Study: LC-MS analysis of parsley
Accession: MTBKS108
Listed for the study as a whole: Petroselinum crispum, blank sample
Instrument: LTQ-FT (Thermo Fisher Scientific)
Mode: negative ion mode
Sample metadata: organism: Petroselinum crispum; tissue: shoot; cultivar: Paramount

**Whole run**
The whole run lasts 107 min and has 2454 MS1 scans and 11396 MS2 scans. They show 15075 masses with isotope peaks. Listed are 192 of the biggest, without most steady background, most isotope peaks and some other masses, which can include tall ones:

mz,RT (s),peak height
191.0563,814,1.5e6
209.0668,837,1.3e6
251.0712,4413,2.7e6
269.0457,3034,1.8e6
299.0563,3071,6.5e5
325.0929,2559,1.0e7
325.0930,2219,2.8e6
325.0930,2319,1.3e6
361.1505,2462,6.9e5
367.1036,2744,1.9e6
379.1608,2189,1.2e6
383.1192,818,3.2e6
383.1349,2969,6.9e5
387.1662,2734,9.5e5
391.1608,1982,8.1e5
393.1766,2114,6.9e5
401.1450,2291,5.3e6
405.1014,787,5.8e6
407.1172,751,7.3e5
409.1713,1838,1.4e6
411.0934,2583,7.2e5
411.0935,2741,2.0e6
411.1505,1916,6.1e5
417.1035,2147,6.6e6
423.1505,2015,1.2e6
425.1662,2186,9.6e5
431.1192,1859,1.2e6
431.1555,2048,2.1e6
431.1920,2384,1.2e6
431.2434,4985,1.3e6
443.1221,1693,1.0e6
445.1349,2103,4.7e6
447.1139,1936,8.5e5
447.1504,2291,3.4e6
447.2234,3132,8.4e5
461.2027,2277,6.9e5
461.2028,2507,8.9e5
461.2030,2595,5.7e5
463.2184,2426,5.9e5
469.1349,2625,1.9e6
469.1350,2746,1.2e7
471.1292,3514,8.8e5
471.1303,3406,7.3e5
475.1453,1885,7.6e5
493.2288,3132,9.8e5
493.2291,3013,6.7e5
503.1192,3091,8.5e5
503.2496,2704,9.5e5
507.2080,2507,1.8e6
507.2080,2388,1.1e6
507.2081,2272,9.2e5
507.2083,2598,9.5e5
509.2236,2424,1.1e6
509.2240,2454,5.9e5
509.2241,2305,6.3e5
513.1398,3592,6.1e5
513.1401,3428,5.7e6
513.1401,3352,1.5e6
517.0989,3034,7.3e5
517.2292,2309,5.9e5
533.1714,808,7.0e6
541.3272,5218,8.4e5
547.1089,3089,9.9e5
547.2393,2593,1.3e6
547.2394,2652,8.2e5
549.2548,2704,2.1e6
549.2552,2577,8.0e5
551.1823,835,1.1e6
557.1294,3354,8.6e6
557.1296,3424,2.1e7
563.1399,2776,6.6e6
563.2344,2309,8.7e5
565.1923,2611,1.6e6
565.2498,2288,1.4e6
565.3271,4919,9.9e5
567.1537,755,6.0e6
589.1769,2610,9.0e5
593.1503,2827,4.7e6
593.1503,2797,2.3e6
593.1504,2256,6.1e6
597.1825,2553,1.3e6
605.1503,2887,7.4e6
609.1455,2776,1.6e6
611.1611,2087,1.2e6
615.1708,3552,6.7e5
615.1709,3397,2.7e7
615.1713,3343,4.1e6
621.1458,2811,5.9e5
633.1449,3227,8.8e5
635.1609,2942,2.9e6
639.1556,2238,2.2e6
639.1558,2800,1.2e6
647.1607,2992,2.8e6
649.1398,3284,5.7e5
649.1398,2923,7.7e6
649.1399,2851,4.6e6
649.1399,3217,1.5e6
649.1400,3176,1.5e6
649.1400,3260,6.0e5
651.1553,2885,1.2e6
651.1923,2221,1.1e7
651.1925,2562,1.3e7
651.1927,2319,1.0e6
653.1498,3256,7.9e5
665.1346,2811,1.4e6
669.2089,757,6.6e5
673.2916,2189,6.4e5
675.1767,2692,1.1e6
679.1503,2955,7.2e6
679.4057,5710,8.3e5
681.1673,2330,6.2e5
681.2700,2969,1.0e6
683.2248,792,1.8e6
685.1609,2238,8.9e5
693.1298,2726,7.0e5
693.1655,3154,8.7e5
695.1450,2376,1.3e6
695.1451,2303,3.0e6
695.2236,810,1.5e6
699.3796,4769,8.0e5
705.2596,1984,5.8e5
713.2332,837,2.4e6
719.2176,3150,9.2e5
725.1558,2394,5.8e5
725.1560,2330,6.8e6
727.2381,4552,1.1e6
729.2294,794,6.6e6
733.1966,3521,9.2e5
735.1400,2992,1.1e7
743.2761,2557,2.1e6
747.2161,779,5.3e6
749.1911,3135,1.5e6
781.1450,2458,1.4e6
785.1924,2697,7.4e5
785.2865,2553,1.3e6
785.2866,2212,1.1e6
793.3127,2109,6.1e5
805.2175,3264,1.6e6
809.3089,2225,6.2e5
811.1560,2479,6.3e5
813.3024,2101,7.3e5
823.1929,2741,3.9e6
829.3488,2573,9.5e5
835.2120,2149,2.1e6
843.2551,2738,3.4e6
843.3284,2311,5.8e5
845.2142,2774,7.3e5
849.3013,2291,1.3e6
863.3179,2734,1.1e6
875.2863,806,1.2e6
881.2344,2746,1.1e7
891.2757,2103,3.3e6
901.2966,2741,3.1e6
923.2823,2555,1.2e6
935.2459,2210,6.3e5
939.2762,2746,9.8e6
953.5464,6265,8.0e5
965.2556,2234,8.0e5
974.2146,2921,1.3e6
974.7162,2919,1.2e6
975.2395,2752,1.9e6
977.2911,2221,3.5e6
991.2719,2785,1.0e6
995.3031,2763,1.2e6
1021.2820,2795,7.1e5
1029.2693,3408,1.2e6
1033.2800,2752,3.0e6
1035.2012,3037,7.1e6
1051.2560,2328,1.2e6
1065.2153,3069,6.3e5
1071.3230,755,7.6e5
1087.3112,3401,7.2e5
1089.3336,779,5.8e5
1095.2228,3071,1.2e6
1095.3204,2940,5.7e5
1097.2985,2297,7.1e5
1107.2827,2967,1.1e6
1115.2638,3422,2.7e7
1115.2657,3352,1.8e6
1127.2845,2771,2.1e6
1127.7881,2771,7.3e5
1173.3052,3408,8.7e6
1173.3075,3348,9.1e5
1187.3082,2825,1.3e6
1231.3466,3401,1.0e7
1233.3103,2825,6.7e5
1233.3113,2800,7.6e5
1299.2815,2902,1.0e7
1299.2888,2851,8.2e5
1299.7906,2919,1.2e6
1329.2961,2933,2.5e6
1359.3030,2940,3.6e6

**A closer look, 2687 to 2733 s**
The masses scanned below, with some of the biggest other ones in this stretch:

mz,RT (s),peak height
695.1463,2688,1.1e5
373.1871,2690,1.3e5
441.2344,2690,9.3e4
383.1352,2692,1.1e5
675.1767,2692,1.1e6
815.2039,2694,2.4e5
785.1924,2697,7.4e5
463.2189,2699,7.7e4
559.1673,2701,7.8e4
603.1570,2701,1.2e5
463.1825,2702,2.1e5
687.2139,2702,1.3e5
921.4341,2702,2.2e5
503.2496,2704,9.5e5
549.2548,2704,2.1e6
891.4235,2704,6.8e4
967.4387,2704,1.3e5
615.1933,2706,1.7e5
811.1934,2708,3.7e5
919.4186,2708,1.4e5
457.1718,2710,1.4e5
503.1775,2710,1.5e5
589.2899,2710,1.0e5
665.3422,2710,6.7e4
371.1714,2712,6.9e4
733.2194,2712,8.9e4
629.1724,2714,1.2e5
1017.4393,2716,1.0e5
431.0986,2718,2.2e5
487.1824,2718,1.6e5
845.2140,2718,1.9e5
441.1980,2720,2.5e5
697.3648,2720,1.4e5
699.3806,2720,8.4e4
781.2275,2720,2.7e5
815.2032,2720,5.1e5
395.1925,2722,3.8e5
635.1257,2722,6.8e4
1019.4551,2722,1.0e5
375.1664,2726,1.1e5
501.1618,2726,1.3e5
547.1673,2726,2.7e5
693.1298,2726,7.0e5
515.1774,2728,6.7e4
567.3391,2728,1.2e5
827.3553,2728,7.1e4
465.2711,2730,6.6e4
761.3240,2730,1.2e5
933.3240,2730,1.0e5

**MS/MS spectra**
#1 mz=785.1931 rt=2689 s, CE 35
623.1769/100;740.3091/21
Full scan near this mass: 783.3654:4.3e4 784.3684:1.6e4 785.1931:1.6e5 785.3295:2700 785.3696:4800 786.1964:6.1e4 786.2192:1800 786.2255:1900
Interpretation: Ion formula C37H37O19-; adduct and structure open. Confidence 0.97. Likely class: Flavonoids.
Annotated peaks:
- 623.1769: C32H31O13-

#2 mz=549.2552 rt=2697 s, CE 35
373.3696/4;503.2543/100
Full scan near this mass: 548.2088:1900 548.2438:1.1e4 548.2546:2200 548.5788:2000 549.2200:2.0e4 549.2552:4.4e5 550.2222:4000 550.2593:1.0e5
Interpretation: Ion formula probably C25H41O13-. This scan alone may not settle the call.

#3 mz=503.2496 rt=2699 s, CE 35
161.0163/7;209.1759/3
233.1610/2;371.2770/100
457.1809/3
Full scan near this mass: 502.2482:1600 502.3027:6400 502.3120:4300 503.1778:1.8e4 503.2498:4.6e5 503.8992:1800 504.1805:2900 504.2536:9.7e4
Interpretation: Ion formula probably C24H39O11-. Another ion of the same compound would help confirm this.

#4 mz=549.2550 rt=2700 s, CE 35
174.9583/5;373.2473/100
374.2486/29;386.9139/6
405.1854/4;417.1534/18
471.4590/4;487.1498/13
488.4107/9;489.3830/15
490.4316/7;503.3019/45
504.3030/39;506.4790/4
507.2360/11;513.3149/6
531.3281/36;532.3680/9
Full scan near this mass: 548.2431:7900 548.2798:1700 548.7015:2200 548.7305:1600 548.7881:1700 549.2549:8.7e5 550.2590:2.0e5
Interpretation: Ion formula probably C25H41O13-. This scan alone may not settle the call. Much of the strong signal is not assigned to this ion.

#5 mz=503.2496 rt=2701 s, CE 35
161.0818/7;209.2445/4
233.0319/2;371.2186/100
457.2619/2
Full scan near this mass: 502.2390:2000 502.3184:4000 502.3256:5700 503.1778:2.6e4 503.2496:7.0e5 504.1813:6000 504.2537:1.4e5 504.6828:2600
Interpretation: Ion formula probably C24H39O11-. Another ion of the same compound would help confirm this. Much of the strong signal is not assigned to this ion.

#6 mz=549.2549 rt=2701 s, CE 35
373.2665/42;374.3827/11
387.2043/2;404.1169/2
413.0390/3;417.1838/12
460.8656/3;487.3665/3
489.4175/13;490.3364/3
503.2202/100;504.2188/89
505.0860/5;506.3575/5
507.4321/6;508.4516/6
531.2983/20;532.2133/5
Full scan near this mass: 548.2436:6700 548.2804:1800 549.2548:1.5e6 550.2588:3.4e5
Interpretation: Ion formula probably C25H41O13-. This scan alone may not settle the call. Much of the strong signal is not assigned to this ion.

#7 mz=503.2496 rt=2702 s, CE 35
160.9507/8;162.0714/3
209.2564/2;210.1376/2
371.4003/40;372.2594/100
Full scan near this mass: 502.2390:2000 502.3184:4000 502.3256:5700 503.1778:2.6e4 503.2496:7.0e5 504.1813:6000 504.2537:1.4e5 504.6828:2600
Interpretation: Ion formula probably C24H39O11-. Another ion of the same compound would help confirm this. Much of the strong signal is not assigned to this ion.

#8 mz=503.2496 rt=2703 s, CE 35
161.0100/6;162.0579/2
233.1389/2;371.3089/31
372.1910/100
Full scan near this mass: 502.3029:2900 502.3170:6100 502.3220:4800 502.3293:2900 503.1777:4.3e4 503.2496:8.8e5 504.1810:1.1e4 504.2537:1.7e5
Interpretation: Ion formula probably C24H39O11-. Another ion of the same compound would help confirm this.

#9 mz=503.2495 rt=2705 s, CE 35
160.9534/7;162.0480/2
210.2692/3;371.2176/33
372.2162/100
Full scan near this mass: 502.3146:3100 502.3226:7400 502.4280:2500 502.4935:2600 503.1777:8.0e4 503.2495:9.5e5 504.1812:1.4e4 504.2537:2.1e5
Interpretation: Likely formula C24H40O11 ([M-H]-, ion C24H39O11-). Another ion of the same compound would help confirm this. Confidence 0.72.
Annotated peaks:
- 372.2162: C19H32O7-•

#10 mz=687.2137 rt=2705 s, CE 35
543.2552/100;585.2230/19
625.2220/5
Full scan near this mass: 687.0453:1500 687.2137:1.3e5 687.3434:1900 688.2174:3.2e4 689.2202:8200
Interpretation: Ion formula probably C30H39O18-. Another ion of the same compound would help confirm this. Much of the strong signal is not assigned to this ion.

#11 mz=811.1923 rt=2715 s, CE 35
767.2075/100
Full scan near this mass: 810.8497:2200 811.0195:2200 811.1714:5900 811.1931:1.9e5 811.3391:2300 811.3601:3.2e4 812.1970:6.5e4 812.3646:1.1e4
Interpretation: Ion formula probably C35H39O22-. Confidence 0.66.
Annotated peaks:
- 767.2075: C34H39O20- (CO2 lost)

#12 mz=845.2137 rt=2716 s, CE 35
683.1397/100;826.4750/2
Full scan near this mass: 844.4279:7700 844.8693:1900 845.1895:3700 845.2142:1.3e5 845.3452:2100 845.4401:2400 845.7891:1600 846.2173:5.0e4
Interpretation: Ion formula probably C39H41O21-. This scan alone may not settle the call. Confidence 0.85.
Annotated peaks:
- 683.1397: C36H27O14-

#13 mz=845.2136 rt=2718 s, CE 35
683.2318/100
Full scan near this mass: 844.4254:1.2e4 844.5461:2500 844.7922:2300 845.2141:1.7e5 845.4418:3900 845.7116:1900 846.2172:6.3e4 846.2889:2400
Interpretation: Ion formula probably C39H41O21-. This scan alone may not settle the call. Confidence 0.76.
Annotated peaks:
- 683.2318: C35H39O14-

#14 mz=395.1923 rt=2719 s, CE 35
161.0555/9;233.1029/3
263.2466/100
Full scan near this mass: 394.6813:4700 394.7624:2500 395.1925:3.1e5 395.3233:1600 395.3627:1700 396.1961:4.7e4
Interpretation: Ion formula probably C17H31O10-. Another ion of the same compound would help confirm this. Much of the strong signal is not assigned to this ion.

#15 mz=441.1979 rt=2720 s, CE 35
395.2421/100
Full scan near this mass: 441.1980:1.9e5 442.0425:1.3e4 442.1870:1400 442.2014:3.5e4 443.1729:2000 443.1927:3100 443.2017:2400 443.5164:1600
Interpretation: Ion formula probably C18H33O12-. This scan alone may not settle the call. Much of the strong signal is not assigned to this ion.

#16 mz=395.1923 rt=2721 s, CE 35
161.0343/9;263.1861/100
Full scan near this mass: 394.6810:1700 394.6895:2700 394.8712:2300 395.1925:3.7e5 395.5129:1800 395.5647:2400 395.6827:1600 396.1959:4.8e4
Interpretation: Ion formula probably C17H31O10-. Another ion of the same compound would help confirm this. Confidence 0.83.
Annotated peaks:
- 263.1861: C13H27O5-

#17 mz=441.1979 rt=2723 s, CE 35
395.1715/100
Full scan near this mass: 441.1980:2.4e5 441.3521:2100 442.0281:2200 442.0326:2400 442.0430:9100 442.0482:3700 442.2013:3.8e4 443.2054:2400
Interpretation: Ion formula probably C18H33O12-. This scan alone may not settle the call. Much of the strong signal is not assigned to this ion.

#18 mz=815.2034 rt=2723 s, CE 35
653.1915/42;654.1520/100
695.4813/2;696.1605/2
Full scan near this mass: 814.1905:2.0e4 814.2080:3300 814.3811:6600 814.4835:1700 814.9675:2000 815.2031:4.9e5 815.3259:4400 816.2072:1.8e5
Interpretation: Ion formula C38H39O20-; adduct and structure open. This scan alone may not settle the call. Much of the strong signal is not assigned to this ion.

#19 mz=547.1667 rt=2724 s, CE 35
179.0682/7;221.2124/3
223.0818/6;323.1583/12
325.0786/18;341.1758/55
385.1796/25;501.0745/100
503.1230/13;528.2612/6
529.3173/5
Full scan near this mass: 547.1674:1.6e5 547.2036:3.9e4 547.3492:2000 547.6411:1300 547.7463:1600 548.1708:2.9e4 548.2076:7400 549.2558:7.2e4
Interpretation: Ion formula probably C23H31O15-. This scan alone may not settle the call. Much of the strong signal is not assigned to this ion.

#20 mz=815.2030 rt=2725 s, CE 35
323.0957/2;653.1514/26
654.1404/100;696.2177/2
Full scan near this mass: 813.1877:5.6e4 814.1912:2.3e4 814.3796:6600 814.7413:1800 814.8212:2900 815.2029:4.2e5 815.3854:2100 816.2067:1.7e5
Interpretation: Ion formula C38H39O20-; adduct and structure open. This scan alone may not settle the call. Confidence 0.96.
Annotated peaks:
- 653.1514: C32H29O15-
- 654.1404: C35H26O13-•

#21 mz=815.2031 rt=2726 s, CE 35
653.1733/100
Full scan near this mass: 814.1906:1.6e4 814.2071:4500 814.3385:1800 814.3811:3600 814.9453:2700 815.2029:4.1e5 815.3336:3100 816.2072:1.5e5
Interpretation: Ion formula C38H39O20-; adduct and structure open. Confidence 0.99.
Annotated peaks:
- 653.1733: C29H33O17-

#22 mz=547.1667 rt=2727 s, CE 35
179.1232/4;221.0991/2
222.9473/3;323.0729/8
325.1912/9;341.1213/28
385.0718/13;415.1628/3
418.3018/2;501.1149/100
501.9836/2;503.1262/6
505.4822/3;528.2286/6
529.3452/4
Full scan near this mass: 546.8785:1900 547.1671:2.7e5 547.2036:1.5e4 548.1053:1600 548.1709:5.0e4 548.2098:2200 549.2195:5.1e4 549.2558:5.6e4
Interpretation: Ion formula probably C23H31O15-. This scan alone may not settle the call. Much of the strong signal is not assigned to this ion.

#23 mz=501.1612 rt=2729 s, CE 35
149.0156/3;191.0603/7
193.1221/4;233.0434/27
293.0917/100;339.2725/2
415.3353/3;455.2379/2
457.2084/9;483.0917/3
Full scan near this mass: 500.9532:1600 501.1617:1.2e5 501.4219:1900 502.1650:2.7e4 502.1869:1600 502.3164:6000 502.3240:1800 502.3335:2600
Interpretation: Ion formula probably C22H29O13-. Another ion of the same compound would help confirm this. Much of the strong signal is not assigned to this ion.

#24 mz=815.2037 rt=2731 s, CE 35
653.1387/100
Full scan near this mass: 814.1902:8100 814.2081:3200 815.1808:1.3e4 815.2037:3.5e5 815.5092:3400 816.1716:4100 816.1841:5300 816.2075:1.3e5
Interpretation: Ion formula probably C38H39O20-. Confidence 0.89.
Annotated peaks:
- 653.1387: C28H29O18-

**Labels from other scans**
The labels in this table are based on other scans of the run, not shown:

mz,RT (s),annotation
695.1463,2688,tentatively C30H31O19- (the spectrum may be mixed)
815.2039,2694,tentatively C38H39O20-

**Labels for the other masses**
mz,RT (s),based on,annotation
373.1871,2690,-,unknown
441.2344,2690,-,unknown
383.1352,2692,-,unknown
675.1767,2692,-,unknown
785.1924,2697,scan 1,C37H37O19-
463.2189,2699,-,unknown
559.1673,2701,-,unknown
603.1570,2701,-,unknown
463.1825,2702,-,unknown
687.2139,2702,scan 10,tentatively C30H39O18- (the spectrum may be mixed)
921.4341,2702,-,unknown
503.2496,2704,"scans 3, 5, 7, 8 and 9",probably C24H40O11 [M-H]-
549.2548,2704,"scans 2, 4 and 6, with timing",probably [M+HCOO]- of the molecule that gives 503.2496 (C24H40O11)
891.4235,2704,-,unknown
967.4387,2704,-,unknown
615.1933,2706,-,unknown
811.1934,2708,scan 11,tentatively C35H39O22-
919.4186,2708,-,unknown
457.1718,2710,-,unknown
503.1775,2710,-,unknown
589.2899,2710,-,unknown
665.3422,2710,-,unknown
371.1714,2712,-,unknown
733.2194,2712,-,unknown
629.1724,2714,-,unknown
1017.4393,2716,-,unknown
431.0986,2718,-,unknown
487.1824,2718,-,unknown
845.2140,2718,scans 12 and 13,tentatively C39H41O21-
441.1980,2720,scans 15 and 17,tentatively C18H33O12- (the spectrum may be mixed)
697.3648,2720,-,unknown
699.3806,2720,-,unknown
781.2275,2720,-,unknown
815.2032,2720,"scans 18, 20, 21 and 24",probably C38H39O20- (the spectrum may be mixed)
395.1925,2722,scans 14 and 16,tentatively C17H31O10- (the spectrum may be mixed)
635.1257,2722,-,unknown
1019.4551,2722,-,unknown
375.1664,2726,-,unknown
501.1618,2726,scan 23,tentatively C22H29O13- (the spectrum may be mixed)
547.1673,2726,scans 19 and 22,tentatively C23H31O15- (the spectrum may be mixed)
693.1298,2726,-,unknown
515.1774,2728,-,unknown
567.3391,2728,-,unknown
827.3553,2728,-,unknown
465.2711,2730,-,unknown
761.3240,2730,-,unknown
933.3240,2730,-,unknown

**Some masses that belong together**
- At 2704 s, 2 masses probably come from one molecule, C24H40O11: 503.2496 [M-H]- and 549.2548 [M+HCOO]-.